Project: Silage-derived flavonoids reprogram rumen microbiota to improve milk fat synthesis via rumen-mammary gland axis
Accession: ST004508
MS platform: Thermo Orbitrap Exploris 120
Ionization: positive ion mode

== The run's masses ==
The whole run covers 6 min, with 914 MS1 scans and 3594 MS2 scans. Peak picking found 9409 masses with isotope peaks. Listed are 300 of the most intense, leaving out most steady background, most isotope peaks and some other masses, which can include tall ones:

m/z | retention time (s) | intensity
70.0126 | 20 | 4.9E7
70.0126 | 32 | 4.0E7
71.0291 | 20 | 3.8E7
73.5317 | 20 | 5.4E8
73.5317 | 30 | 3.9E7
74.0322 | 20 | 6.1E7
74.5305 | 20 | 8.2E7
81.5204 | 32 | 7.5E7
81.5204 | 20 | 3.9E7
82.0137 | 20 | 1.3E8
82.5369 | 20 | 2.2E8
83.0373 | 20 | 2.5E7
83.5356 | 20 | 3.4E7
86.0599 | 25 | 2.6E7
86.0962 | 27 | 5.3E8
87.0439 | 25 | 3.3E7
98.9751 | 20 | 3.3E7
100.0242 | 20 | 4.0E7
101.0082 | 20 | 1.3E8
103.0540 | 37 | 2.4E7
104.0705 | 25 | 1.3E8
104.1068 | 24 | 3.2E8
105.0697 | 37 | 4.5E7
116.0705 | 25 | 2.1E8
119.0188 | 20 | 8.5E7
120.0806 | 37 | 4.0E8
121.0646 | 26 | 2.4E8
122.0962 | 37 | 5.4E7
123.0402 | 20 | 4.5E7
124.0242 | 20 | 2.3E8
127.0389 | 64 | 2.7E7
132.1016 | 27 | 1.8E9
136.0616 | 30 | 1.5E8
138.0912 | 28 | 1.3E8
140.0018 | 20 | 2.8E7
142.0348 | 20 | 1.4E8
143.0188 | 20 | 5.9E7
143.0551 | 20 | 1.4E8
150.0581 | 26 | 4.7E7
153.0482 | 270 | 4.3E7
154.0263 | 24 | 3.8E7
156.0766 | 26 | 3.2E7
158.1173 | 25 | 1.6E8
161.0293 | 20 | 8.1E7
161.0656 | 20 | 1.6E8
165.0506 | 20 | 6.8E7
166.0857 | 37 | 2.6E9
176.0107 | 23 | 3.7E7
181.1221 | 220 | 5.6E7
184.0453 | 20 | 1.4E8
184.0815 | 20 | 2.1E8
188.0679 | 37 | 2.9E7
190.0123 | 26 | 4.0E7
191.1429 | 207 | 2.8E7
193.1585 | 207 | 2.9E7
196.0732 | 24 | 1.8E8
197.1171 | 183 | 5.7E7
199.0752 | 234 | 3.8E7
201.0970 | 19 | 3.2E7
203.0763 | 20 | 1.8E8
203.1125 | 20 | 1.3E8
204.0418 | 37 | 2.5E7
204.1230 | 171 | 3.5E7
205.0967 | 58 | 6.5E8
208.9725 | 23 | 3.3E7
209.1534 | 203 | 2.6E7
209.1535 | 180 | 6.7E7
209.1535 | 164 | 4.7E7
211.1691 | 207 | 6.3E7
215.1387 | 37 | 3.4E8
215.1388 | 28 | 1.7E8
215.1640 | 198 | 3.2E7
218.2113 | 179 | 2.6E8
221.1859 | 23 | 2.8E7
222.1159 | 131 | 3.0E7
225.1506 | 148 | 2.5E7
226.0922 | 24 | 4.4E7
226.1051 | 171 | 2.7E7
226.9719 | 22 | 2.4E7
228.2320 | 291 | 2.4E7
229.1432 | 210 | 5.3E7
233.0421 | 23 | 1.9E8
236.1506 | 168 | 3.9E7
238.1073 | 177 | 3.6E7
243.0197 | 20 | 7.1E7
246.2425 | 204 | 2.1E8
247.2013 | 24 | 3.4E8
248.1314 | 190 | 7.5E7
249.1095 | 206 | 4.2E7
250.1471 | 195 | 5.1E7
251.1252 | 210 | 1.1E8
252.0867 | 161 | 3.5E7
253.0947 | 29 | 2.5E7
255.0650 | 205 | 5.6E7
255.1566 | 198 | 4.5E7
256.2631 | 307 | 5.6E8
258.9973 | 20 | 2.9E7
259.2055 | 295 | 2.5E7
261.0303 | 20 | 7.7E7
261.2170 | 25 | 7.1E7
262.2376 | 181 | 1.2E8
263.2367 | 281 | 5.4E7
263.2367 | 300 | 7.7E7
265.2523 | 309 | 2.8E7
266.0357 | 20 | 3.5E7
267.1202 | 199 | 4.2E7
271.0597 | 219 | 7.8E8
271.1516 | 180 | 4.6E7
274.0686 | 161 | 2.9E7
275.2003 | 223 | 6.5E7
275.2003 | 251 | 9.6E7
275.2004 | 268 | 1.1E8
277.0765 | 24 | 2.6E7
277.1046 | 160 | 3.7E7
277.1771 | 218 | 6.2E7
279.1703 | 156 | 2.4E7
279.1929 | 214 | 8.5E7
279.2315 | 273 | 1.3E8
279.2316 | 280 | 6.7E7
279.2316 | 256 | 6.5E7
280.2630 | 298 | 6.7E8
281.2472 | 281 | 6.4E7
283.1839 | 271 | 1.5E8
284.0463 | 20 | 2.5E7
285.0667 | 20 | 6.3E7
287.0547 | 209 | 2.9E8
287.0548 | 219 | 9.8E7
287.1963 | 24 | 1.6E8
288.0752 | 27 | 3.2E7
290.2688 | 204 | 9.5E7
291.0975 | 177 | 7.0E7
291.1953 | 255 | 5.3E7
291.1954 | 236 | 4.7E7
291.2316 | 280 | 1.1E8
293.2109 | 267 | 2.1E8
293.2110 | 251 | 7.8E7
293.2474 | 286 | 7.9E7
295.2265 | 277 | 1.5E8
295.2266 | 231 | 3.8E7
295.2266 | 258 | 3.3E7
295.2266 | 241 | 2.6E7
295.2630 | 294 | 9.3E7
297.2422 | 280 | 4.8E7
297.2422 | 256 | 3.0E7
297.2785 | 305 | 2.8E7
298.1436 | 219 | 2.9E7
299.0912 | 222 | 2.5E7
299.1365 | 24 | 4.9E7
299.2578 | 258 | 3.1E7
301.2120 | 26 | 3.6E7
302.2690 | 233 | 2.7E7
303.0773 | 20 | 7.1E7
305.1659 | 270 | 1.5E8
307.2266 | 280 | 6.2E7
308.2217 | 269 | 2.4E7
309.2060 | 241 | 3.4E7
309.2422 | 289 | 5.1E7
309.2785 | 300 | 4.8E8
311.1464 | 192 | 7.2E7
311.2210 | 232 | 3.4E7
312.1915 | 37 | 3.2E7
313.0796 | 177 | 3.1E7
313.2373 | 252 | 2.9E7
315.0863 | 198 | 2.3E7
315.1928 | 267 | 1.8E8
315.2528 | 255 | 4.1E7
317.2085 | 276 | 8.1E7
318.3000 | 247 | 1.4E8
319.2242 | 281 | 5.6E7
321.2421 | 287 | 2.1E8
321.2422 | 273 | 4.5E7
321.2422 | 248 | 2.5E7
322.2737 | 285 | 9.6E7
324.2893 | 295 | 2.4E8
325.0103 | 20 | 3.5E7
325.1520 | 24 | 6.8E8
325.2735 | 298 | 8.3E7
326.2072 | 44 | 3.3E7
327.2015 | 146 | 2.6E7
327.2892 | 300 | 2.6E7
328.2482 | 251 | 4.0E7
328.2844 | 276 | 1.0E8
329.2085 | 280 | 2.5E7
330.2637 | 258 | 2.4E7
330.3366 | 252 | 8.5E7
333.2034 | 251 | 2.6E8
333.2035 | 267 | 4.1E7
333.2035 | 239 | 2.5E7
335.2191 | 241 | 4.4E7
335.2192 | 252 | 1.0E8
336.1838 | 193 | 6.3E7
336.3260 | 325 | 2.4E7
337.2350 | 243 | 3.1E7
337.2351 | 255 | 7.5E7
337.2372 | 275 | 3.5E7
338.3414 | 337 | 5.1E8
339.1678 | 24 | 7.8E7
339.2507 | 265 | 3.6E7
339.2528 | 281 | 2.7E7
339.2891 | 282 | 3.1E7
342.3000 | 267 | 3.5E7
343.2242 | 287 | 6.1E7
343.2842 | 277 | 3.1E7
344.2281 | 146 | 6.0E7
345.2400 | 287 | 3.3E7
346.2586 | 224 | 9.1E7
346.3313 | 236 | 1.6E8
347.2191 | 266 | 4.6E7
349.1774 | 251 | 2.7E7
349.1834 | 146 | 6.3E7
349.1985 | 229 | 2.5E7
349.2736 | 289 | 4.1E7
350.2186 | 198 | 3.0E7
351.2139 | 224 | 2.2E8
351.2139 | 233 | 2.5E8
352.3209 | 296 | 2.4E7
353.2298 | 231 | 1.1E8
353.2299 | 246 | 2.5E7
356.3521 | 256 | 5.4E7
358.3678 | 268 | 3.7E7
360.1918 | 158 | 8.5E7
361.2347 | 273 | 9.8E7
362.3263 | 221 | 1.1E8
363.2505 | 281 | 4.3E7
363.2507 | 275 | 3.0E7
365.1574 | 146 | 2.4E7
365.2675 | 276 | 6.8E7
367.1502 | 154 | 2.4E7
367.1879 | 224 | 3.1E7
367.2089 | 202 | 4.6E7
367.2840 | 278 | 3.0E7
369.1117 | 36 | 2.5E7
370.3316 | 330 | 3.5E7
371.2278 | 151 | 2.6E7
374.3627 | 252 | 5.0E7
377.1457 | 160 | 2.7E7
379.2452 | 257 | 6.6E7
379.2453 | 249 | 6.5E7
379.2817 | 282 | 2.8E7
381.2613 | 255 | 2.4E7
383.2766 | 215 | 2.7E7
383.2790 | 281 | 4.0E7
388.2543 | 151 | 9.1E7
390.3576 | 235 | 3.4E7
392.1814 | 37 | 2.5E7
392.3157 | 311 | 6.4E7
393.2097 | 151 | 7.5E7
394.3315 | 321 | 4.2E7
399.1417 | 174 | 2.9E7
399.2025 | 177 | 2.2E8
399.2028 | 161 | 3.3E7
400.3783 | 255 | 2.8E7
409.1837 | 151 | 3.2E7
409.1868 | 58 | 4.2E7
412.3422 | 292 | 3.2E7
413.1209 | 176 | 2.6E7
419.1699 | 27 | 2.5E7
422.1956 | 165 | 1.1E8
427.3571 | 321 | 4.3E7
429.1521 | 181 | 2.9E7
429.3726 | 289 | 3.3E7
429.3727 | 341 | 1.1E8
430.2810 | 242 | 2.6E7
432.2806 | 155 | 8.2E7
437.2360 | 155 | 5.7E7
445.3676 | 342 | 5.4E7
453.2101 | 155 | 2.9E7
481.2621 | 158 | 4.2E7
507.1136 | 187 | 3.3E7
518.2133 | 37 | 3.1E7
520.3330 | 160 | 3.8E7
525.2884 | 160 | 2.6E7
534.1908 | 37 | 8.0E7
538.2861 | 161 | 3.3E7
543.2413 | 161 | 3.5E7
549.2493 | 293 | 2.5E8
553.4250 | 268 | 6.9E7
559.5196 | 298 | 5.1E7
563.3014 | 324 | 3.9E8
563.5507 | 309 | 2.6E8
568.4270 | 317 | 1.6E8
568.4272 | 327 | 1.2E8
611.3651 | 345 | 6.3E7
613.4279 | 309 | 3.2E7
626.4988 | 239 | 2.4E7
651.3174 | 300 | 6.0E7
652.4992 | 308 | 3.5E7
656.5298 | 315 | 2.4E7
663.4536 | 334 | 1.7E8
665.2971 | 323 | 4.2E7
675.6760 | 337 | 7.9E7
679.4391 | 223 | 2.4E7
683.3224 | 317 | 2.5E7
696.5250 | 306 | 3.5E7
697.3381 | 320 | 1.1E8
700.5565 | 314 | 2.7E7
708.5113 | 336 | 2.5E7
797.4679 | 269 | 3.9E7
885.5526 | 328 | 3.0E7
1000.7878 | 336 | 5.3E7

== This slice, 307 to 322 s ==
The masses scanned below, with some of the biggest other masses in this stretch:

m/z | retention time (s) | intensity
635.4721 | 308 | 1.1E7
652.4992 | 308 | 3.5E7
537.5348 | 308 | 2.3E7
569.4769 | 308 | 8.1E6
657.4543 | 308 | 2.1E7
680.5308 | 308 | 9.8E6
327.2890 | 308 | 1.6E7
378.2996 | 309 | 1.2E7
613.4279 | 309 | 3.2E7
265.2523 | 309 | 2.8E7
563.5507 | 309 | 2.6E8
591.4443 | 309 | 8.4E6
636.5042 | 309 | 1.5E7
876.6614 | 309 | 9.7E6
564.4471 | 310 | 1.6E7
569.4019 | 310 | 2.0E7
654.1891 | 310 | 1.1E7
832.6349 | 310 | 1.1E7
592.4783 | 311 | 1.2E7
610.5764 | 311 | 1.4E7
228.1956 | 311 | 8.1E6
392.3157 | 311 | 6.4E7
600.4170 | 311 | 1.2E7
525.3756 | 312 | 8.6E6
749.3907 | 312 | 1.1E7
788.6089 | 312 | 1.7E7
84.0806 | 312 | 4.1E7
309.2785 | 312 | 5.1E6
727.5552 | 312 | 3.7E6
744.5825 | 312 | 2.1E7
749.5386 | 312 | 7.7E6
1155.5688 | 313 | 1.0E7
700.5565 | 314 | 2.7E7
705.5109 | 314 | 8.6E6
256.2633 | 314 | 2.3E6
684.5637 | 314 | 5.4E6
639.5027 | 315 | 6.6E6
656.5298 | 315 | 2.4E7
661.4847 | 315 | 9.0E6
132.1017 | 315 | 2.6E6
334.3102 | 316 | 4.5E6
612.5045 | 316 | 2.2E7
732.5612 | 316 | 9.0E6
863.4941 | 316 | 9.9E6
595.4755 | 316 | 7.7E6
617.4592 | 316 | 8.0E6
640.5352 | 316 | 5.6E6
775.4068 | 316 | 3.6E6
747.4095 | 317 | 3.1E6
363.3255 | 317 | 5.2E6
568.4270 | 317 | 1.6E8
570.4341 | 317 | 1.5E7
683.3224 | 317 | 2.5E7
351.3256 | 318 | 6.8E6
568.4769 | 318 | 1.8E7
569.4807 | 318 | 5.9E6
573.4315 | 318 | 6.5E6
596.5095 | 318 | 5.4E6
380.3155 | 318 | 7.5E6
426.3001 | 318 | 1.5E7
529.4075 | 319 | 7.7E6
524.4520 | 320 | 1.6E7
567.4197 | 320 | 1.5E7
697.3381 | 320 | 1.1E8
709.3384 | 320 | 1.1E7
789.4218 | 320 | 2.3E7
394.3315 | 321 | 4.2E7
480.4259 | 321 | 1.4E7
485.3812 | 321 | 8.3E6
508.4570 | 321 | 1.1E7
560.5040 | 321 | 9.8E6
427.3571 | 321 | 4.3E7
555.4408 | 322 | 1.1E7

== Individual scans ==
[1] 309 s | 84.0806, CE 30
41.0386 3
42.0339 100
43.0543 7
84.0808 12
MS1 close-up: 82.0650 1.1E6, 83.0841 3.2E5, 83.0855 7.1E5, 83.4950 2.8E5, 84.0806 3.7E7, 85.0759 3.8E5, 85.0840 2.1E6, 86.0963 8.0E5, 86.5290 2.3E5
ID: Ion formula C5H10N+; adduct and structure open. (p = 0.99)

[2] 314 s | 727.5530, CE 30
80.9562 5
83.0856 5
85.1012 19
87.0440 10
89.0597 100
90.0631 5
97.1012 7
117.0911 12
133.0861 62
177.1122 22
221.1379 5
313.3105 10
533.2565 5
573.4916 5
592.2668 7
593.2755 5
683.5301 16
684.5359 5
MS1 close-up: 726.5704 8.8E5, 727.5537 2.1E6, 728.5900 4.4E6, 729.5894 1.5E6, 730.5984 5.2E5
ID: Tentative composition C38H79O12+. This ion alone may not settle the call. (p = 0.73)

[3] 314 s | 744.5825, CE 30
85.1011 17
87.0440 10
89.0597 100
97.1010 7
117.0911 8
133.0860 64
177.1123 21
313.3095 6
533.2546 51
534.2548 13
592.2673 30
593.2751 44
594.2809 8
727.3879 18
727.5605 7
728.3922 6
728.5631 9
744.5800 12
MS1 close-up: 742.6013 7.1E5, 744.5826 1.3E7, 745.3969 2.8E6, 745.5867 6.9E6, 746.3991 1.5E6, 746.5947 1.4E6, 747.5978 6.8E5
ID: Appears at about the same time as scan 2, and together they fit one molecule, C38H78O12, as [M+H]+ there and [M+NH4]+ here. Fragments: 177.1123 C8H17O4+, 133.0860 C6H13O3+, 89.0597 C4H9O2+. [M+NH4]+ of C38H78O12; a weak lead is CCCCCCCCCCCCCCCCOCCOCCOCCOCCOCCOCCOCCOCCOCCOCCOCCO or something close to it. (p = 0.55)

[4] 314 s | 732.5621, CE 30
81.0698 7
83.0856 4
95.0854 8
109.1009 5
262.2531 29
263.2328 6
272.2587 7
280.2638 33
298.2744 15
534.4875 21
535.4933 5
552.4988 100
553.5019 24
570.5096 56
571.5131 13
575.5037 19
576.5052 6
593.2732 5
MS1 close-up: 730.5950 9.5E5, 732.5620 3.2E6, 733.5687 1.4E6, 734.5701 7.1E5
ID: Peaks explained: 570.5096 C34H68NO5+, 552.4988 C34H66NO4+, 280.2638 C18H34NO+, 262.2531 C18H32N+. C40H78NO10+; most likely C40H77NO10 as [M+H]+. No structure assigned. (p = 0.95)

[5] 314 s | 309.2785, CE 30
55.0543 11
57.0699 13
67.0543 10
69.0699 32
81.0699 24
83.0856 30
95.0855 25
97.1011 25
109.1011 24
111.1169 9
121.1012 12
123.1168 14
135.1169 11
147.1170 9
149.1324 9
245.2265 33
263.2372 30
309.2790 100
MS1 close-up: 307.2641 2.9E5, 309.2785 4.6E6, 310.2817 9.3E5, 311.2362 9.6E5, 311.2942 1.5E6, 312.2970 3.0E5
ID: Assigned product ions: 245.2265 C18H29+, 83.0856 C6H11+, 69.0699 C5H9+. Ion formula C20H37O2+; adduct and structure open. (p = 1.00)

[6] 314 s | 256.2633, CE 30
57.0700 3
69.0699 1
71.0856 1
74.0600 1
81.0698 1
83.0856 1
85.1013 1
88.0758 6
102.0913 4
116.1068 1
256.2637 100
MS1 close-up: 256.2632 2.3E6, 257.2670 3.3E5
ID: Fragments: 102.0913 C5H12NO+, 88.0758 C4H10NO+. Putatively Palmitamide (C16H33NO, [M+H]+): C(CCCCC)CCCCCCCCCC(N)=O The spectrum does not place double bonds or branches.

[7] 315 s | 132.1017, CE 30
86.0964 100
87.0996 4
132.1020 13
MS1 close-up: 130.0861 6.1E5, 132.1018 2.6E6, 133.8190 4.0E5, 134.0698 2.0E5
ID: C6H14NO2+; most likely C6H13NO2 as [M+H]+. No structure assigned. (p = 0.99). Likely class: Carboxylic acids and derivatives.
Possible structures for C6H13NO2 [M+H]+ (probability): Leucine, CC(C)CC(N)C(=O)O: 0.40 | Isoleucine, CCC(C)C(N)C(=O)O: 0.08 | none of these: 0.52

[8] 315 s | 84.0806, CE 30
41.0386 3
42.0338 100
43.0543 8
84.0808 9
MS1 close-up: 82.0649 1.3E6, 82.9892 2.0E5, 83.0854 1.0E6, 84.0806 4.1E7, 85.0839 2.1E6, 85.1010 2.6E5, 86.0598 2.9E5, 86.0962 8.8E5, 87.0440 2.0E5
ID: Peaks explained: 43.0543 C3H7+, 42.0338 C2H4N+. Ion formula C5H10N+; adduct and structure open. (p = 0.99) Likely class: Organonitrogen compounds.

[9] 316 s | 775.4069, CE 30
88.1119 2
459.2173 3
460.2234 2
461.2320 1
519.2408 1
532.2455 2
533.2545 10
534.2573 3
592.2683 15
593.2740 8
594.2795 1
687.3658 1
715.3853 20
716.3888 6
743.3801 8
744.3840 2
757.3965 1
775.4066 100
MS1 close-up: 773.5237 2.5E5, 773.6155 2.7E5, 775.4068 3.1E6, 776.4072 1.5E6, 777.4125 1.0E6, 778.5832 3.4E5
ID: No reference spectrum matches. No formula scored well. Mass differences fit CH4O to 743.3801, C2H4O2 to 715.3853. Low-mass fragments fit 88.1119 C5H14N+.

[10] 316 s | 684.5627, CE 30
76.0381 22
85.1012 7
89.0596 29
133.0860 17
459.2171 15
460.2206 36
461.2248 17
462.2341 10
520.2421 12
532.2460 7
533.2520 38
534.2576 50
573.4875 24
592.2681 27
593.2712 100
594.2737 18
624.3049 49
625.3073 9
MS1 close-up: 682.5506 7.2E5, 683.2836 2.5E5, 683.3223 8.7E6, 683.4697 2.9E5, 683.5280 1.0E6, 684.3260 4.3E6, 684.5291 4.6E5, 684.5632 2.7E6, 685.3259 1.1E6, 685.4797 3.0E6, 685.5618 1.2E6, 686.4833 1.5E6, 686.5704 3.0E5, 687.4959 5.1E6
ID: Ion formula C36H78NO10+; adduct and structure open. A better scan would help confirm this. The spectrum may be mixed.

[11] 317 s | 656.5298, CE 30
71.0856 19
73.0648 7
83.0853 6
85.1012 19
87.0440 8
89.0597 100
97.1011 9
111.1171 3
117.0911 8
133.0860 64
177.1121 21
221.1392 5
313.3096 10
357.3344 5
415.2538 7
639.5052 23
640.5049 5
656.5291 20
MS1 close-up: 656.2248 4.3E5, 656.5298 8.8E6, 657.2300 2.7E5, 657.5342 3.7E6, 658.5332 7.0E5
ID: Peaks explained: 639.5052 C34H71O10+, 313.3096 C20H41O2+, 85.1012 C6H13+, 71.0856 C5H11+. [M+NH4]+ of C34H70O10; a weak lead is CCCCCCCCCCCCCCCCOCCOCCOCCOCCOCCOCCOCCOCCOCCO or something close to it. (p = 0.66)

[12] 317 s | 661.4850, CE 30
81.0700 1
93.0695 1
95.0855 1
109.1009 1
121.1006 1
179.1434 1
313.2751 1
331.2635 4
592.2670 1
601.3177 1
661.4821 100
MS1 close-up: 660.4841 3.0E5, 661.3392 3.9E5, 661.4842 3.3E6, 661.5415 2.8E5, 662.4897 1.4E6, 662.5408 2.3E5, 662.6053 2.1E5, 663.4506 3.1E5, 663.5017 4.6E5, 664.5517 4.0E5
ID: Appears at about the same time as scan 11, and together they fit one molecule, C34H70O10, as [M+NH4]+ there and [M+Na]+ here. Without that clue: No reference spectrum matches. Candidate ion formulas, none certain: C34H70NaO10+, score 0.24. Low-mass fragments fit 121.1006 C9H13+, 109.1009 C8H13+, 95.0855 C7H11+, 93.0695 C7H9+, 81.0700 C6H9+.

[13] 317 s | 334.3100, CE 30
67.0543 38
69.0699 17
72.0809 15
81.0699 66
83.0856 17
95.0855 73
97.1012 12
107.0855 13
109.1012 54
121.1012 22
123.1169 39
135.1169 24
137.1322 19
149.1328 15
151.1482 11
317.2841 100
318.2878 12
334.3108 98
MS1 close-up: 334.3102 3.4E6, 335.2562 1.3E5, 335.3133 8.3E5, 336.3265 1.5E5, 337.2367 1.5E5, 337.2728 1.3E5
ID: Assigned ions: 317.2841 C22H37O+, 123.1169 C9H15+, 109.1012 C8H13+, 95.0855 C7H11+, 81.0699 C6H9+, 67.0543 C5H7+. Ion formula C22H40NO+; adduct and structure open. (p = 1.00)

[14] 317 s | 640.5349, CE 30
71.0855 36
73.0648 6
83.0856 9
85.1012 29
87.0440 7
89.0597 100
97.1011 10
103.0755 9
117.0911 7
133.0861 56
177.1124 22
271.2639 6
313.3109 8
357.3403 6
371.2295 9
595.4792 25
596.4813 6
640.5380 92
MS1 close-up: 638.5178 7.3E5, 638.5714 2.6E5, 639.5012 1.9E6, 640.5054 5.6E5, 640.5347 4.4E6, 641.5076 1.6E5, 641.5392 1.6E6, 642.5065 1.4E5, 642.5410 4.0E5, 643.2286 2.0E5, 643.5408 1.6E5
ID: Assigned ions: 595.4792 C32H67O9+, 103.0755 C5H11O2+, 97.1011 C7H13+, 85.1012 C6H13+, 83.0856 C6H11+, 71.0855 C5H11+. [M+NH4]+ of C34H70O9; a weak lead is CCCCCCCCCCCCCCCCCCOCCOCCOCCOCCOCCOCCOCCOCCO or something close to it. (p = 0.58)

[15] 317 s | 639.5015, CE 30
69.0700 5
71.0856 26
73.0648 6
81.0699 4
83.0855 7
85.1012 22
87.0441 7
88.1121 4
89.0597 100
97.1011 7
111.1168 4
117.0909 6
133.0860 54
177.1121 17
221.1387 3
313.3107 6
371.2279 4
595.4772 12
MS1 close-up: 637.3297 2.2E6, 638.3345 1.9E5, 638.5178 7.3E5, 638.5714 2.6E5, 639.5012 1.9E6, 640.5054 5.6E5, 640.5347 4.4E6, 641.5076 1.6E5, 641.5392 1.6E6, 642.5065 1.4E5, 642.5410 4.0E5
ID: Comes out with scan 11, and the two masses fit one molecule, C34H70O10, as [M+NH4]+ there and [M+H]+ here. Assigned ions: 595.4772 C32H67O9+, 97.1011 C7H13+, 87.0441 C4H7O2+, 85.1012 C6H13+, 83.0855 C6H11+, 71.0856 C5H11+. [M+H]+ of C34H70O10; a weak lead is CCCCCCCCCCCCCCCCOCCOCCOCCOCCOCCOCCOCCOCCOCCO or something close to it. (p = 0.52)

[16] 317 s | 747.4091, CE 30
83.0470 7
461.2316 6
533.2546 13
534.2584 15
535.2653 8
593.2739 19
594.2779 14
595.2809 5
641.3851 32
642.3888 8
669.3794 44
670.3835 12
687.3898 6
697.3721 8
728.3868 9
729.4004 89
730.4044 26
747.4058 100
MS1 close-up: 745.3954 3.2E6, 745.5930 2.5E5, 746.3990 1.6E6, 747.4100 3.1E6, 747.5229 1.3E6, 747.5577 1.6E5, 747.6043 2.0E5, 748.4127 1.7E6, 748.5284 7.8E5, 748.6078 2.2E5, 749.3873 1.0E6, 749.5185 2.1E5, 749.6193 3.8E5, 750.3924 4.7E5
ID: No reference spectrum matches. Candidate ion formulas, none certain: C42H60NaO10+, score 0.47; C43H56N4NaO6+, score 0.33. Mass differences fit H2O to 729.4004.

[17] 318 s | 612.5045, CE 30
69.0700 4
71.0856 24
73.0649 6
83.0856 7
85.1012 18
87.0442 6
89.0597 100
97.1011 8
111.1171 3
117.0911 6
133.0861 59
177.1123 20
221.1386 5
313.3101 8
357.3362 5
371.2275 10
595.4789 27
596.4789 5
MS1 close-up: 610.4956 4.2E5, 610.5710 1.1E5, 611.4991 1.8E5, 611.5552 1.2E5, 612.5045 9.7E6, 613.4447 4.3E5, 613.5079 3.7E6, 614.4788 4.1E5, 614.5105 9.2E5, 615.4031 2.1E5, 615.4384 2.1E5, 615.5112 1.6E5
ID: Peaks explained: 595.4789 C32H67O9+, 85.1012 C6H13+, 71.0856 C5H11+. [M+NH4]+ of C32H66O9; a weak lead is CCCCCCCCCCCCCCCCOCCOCCOCCOCCOCCOCCOCCOCCO or something close to it. (p = 0.53) Likely class: Organooxygen compounds.

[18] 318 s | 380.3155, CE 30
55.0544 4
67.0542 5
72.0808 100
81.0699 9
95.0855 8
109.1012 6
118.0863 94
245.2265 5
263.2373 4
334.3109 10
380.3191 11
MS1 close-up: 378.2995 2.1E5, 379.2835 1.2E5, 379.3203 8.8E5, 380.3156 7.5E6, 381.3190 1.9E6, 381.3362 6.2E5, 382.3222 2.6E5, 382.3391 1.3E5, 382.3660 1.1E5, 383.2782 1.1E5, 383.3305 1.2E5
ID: Peaks explained: 334.3109 C22H40NO+, 118.0863 C5H12NO2+, 72.0808 C4H10N+. C23H42NO3+; most likely C23H41NO3 as [M+H]+. No structure assigned. (p = 0.97)

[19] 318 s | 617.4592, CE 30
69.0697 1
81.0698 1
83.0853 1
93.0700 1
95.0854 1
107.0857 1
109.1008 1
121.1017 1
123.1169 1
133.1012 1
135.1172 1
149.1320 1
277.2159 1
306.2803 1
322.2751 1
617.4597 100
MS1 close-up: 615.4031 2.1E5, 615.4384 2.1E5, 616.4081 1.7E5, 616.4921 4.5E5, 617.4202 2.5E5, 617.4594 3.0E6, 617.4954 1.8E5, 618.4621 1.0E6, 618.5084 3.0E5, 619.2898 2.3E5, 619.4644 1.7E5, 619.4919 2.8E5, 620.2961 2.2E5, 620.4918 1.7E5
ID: Comes out with scan 17, and together they fit one molecule, C32H66O9, as [M+NH4]+ there and [M+Na]+ here. That would make the ion C32H66NaO9+.

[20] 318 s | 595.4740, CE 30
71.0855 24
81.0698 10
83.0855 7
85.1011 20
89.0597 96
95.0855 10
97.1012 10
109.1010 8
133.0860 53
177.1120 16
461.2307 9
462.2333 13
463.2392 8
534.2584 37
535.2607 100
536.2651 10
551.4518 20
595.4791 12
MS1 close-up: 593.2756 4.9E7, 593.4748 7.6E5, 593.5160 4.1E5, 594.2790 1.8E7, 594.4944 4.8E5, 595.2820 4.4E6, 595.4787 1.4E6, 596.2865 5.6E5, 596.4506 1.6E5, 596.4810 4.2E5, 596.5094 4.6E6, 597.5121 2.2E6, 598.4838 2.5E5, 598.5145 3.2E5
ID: Elutes with scan 17, and the two masses fit one molecule, C32H66O9, as [M+NH4]+ there and [M+H]+ here. Without that clue: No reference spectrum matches. No formula scored well. Low-mass fragments fit 133.0860 C6H13O3+, 89.0597 C4H9O2+, 85.1011 C6H13+, 81.0698 C6H9+, 71.0855 C5H11+. Commonly read as 133.0860 (polyethylene glycol unit), 89.0597 (polyethylene glycol unit), though other structures fit. The spectrum may be mixed.

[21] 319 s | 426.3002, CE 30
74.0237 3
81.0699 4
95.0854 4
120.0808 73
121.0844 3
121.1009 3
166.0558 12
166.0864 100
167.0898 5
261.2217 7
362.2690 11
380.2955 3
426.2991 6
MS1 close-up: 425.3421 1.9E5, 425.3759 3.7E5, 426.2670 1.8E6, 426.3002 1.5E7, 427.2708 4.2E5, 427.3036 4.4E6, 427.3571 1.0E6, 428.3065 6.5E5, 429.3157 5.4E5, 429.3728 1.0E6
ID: Assigned product ions: 380.2955 C26H38NO+, 261.2217 C18H29O+, 166.0864 C9H12NO2+, 120.0808 C8H10N+, 95.0854 C7H11+, 81.0699 C6H9+. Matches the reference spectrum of FA 18:3 amide of phenylalanine: C27H39NO3, ion [M+H]+. The chain is known only by its carbons and double bonds.

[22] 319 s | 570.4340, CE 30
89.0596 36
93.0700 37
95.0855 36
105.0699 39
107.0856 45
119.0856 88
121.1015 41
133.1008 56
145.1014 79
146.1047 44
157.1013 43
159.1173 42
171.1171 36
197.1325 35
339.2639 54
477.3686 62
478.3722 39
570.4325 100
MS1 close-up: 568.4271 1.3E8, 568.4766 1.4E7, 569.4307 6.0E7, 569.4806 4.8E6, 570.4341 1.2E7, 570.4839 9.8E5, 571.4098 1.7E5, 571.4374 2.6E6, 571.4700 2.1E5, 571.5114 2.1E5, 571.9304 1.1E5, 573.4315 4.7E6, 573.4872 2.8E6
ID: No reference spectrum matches. No formula scored well. Low-mass fragments fit 157.1013 C12H13+, 145.1014 C11H13+, 133.1008 C10H13+, 119.0856 C9H11+, 107.0856 C8H11+.

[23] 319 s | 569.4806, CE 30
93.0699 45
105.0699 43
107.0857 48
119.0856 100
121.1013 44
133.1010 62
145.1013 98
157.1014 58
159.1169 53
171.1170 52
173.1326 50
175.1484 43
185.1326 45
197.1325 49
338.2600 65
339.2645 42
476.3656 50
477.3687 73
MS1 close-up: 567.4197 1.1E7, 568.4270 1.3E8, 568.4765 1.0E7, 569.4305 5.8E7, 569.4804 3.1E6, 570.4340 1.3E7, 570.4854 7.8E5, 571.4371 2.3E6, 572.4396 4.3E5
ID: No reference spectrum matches. No formula scored well. Low-mass fragments fit 159.1169 C12H15+, 157.1014 C12H13+, 145.1013 C11H13+, 133.1010 C10H13+, 119.0856 C9H11+. The spectrum may be mixed.

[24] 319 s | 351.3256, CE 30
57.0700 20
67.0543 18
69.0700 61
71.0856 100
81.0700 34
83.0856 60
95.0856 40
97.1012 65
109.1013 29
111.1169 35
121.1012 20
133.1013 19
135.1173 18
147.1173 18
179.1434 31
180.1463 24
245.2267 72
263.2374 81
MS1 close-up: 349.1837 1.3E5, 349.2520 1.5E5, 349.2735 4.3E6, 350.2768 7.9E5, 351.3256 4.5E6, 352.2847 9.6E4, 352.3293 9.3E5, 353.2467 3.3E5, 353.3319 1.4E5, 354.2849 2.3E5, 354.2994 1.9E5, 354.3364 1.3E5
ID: Assigned ions: 263.2374 C18H31O+, 97.1012 C7H13+, 71.0856 C5H11+. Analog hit: FA 18:1;O methyl ester | [M+H-H2O]+ | delta +56.0626 | +C4H8. (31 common, 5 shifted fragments) That gives C23H43O2+. Most simply C4H8 more (longer chain), position undetermined. The link is tentative.

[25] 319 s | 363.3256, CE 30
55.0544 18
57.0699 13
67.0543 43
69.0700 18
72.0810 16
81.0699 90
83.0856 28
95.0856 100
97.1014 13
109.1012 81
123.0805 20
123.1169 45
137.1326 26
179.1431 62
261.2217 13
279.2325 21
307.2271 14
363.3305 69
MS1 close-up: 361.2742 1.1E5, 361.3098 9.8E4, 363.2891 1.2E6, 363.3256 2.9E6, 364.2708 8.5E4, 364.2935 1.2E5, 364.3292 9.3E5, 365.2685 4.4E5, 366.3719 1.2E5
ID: Fragments: 179.1431 C12H19O+, 109.1012 C8H13+, 95.0856 C7H11+, 81.0699 C6H9+. Tentatively the lipid FA 24:2;O (C24H44O3, [M+H-H2O]+). (p = 0.83)

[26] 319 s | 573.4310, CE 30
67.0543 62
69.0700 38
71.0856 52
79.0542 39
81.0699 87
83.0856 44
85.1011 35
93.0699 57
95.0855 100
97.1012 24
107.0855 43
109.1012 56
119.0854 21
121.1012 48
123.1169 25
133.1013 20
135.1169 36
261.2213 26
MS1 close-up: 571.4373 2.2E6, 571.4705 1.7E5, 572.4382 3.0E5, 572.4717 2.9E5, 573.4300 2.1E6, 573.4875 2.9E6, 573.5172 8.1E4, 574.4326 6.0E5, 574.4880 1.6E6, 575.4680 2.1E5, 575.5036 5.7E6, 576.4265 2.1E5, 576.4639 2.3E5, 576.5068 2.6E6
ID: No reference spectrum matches. Candidate ion formulas, none certain: C39H57O3+, score 0.56. If C39H57O3+: assigned ions: 95.0855 C7H11+, 81.0699 C6H9+. The spectrum may be mixed.

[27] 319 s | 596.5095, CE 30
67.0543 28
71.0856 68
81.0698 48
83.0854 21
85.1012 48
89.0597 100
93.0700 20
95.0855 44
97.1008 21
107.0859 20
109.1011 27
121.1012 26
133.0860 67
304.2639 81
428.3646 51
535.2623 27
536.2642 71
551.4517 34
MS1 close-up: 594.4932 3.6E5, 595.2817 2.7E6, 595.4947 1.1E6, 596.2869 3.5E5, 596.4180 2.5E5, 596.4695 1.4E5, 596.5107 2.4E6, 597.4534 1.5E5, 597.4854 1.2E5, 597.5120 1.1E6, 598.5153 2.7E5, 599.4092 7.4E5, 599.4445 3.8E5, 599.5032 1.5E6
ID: Ion formula C32H70NO8+; adduct and structure open. (p = 0.96) Likely class: Organooxygen compounds. A better scan would help confirm this.

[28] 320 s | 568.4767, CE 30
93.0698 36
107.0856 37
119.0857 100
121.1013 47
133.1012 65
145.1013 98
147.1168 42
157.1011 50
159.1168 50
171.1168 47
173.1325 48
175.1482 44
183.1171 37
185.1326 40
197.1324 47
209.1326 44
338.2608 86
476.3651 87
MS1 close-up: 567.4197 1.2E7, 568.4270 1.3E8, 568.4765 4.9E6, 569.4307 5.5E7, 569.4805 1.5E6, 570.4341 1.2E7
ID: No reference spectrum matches. No formula scored well. Low-mass fragments fit 159.1168 C12H15+, 157.1011 C12H13+, 145.1013 C11H13+, 133.1012 C10H13+, 119.0857 C9H11+. The spectrum may be mixed.

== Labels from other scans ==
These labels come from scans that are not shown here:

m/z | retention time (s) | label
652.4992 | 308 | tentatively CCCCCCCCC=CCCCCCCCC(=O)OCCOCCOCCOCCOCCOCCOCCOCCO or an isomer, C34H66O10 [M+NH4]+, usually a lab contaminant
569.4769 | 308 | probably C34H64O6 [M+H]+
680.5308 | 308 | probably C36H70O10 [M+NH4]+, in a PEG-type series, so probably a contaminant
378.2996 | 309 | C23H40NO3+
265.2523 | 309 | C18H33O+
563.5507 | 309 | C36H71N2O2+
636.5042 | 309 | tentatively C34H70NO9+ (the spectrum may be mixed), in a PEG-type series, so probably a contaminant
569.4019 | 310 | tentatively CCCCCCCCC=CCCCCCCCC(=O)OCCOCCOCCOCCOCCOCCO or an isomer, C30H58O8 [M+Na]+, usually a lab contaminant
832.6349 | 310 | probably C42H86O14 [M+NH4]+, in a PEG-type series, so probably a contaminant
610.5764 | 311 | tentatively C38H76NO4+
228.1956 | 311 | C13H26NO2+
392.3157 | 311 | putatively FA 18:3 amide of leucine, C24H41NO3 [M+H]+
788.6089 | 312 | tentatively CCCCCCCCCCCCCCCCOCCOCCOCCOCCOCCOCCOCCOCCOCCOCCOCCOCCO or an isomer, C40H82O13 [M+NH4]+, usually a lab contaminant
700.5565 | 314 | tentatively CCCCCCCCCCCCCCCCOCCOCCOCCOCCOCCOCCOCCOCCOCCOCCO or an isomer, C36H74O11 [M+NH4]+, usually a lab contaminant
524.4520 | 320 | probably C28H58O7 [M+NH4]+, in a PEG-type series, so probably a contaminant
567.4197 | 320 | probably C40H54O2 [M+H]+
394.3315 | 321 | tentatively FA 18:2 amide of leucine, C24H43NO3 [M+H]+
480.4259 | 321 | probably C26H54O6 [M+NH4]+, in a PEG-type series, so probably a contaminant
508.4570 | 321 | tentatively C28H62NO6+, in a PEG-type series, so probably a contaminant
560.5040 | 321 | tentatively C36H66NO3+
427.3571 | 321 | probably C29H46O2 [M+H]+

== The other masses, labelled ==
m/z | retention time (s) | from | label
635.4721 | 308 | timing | probably [M+H]+ of the molecule that gives 652.4992 (C34H66O10), usually a lab contaminant
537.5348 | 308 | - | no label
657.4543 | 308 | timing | probably [M+Na]+ of the molecule that gives 652.4992 (C34H66O10), usually a lab contaminant
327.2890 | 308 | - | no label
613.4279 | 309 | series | likely an ethoxylated polymer, in a series with steps of C2H4O
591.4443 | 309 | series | likely an ethoxylated polymer, in a series with steps of C2H4O
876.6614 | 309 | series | likely an ethoxylated polymer, in a series with steps of C2H4O
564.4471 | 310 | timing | probably [M+NH4]+ of the molecule that gives 569.4019 (tentatively CCCCCCCCC=CCCCCCCCC(=O)OCCOCCOCCOCCOCCOCCO or an isomer), usually a lab contaminant
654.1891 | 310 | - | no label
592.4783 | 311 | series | likely an ethoxylated polymer, in a series with steps of C2H4O
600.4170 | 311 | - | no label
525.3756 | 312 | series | likely an ethoxylated polymer, in a series with steps of C2H4O
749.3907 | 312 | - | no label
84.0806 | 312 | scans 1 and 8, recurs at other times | C5H10N+ (perhaps background, or a peak's tail)
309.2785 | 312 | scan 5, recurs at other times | C20H37O2+ (perhaps background, or a peak's tail)
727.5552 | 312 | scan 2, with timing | probably [M+H]+ of the molecule that gives 744.5825 (C38H78O12), usually a lab contaminant
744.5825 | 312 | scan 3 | tentatively CCCCCCCCCCCCCCCCOCCOCCOCCOCCOCCOCCOCCOCCOCCOCCOCCO or an isomer, C38H78O12 [M+NH4]+, usually a lab contaminant
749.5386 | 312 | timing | probably [M+Na]+ of the molecule that gives 744.5825 (C38H78O12), usually a lab contaminant
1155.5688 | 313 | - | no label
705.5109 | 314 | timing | probably [M+Na]+ of the molecule that gives 700.5565 (C36H74O11), usually a lab contaminant
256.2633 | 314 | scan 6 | putatively Palmitamide or an isomer, C16H33NO [M+H]+, usually a lab contaminant
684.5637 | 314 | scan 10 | probably C36H78NO10+ (the spectrum may be mixed), in a PEG-type series, so probably a contaminant
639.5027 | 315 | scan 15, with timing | probably [M+H]+ of the molecule that gives 656.5298 (tentatively CCCCCCCCCCCCCCCCOCCOCCOCCOCCOCCOCCOCCOCCOCCO or an isomer), usually a lab contaminant
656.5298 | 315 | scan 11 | tentatively CCCCCCCCCCCCCCCCOCCOCCOCCOCCOCCOCCOCCOCCOCCO or an isomer, C34H70O10 [M+NH4]+, usually a lab contaminant
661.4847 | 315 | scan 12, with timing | probably [M+Na]+ of the molecule that gives 656.5298 (tentatively CCCCCCCCCCCCCCCCOCCOCCOCCOCCOCCOCCOCCOCCOCCO or an isomer), usually a lab contaminant
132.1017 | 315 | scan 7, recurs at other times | probably C6H13NO2 [M+H]+ (perhaps background, or a peak's tail)
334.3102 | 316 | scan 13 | C22H40NO+
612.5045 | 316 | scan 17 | tentatively CCCCCCCCCCCCCCCCOCCOCCOCCOCCOCCOCCOCCOCCO or an isomer, C32H66O9 [M+NH4]+, usually a lab contaminant
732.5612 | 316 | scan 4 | probably C40H77NO10 [M+H]+
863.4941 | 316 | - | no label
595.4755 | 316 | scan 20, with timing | probably [M+H]+ of the molecule that gives 612.5045 (tentatively CCCCCCCCCCCCCCCCOCCOCCOCCOCCOCCOCCOCCOCCO or an isomer), usually a lab contaminant
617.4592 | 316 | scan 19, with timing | probably [M+Na]+ of the molecule that gives 612.5045 (tentatively CCCCCCCCCCCCCCCCOCCOCCOCCOCCOCCOCCOCCOCCO or an isomer), usually a lab contaminant
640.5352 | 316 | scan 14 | tentatively CCCCCCCCCCCCCCCCCCOCCOCCOCCOCCOCCOCCOCCOCCO or an isomer, C34H70O9 [M+NH4]+, usually a lab contaminant
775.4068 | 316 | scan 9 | no label
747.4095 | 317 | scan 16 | no label
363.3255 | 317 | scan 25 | tentatively FA 24:2;O, C24H44O3 [M+H-H2O]+
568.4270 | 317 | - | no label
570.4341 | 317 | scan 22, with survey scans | probably an isotope peak of 568.4270
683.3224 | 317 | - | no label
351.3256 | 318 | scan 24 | C23H43O2+
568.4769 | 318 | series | likely an ethoxylated polymer, in a series with steps of C2H4O
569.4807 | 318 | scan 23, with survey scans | probably an isotope peak of 568.4769
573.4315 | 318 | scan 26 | no label
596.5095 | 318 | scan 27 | probably C32H70NO8+, in a PEG-type series, so probably a contaminant
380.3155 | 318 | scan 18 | probably C23H41NO3 [M+H]+
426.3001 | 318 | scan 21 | putatively FA 18:3 amide of phenylalanine, C27H39NO3 [M+H]+
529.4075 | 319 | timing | probably [M+Na]+ of the molecule that gives 524.4520 (C28H58O7), in a PEG-type series, so probably a contaminant
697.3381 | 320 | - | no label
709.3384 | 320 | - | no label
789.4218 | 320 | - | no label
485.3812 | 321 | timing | probably [M+Na]+ of the molecule that gives 480.4259 (C26H54O6), in a PEG-type series, so probably a contaminant
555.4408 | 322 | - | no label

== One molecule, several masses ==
- At 308 s, 3 masses probably come from one molecule, tentatively CCCCCCCCC=CCCCCCCCC(=O)OCCOCCOCCOCCOCCOCCOCCOCCO or an isomer (C34H66O10), usually a lab contaminant: 652.4992 [M+NH4]+, 635.4721 [M+H]+ and 657.4543 [M+Na]+.
- At 310 s, 2 masses probably come from one molecule, tentatively CCCCCCCCC=CCCCCCCCC(=O)OCCOCCOCCOCCOCCOCCO or an isomer (C30H58O8), usually a lab contaminant: 569.4019 [M+Na]+ and 564.4471 [M+NH4]+.
- At 312 s, 3 masses probably come from one molecule, tentatively CCCCCCCCCCCCCCCCOCCOCCOCCOCCOCCOCCOCCOCCOCCOCCOCCO or an isomer (C38H78O12), usually a lab contaminant: 744.5825 [M+NH4]+, 727.5552 [M+H]+ and 749.5386 [M+Na]+.
- At 314 s, 2 masses probably come from one molecule, tentatively CCCCCCCCCCCCCCCCOCCOCCOCCOCCOCCOCCOCCOCCOCCOCCO or an isomer (C36H74O11), usually a lab contaminant: 700.5565 [M+NH4]+ and 705.5109 [M+Na]+.
- At 315 s, 3 masses probably come from one molecule, tentatively CCCCCCCCCCCCCCCCOCCOCCOCCOCCOCCOCCOCCOCCOCCO or an isomer (C34H70O10), usually a lab contaminant: 656.5298 [M+NH4]+, 639.5027 [M+H]+ and 661.4847 [M+Na]+.
- At 316 s, 3 masses probably come from one molecule, tentatively CCCCCCCCCCCCCCCCOCCOCCOCCOCCOCCOCCOCCOCCO or an isomer (C32H66O9), usually a lab contaminant: 612.5045 [M+NH4]+, 595.4755 [M+H]+ and 617.4592 [M+Na]+.
- At 320 s, 2 masses probably come from one molecule, C28H58O7, in a PEG-type series, so probably a contaminant: 524.4520 [M+NH4]+ and 529.4075 [M+Na]+.
- At 321 s, 2 masses probably come from one molecule, C26H54O6, in a PEG-type series, so probably a contaminant: 480.4259 [M+NH4]+ and 485.3812 [M+Na]+.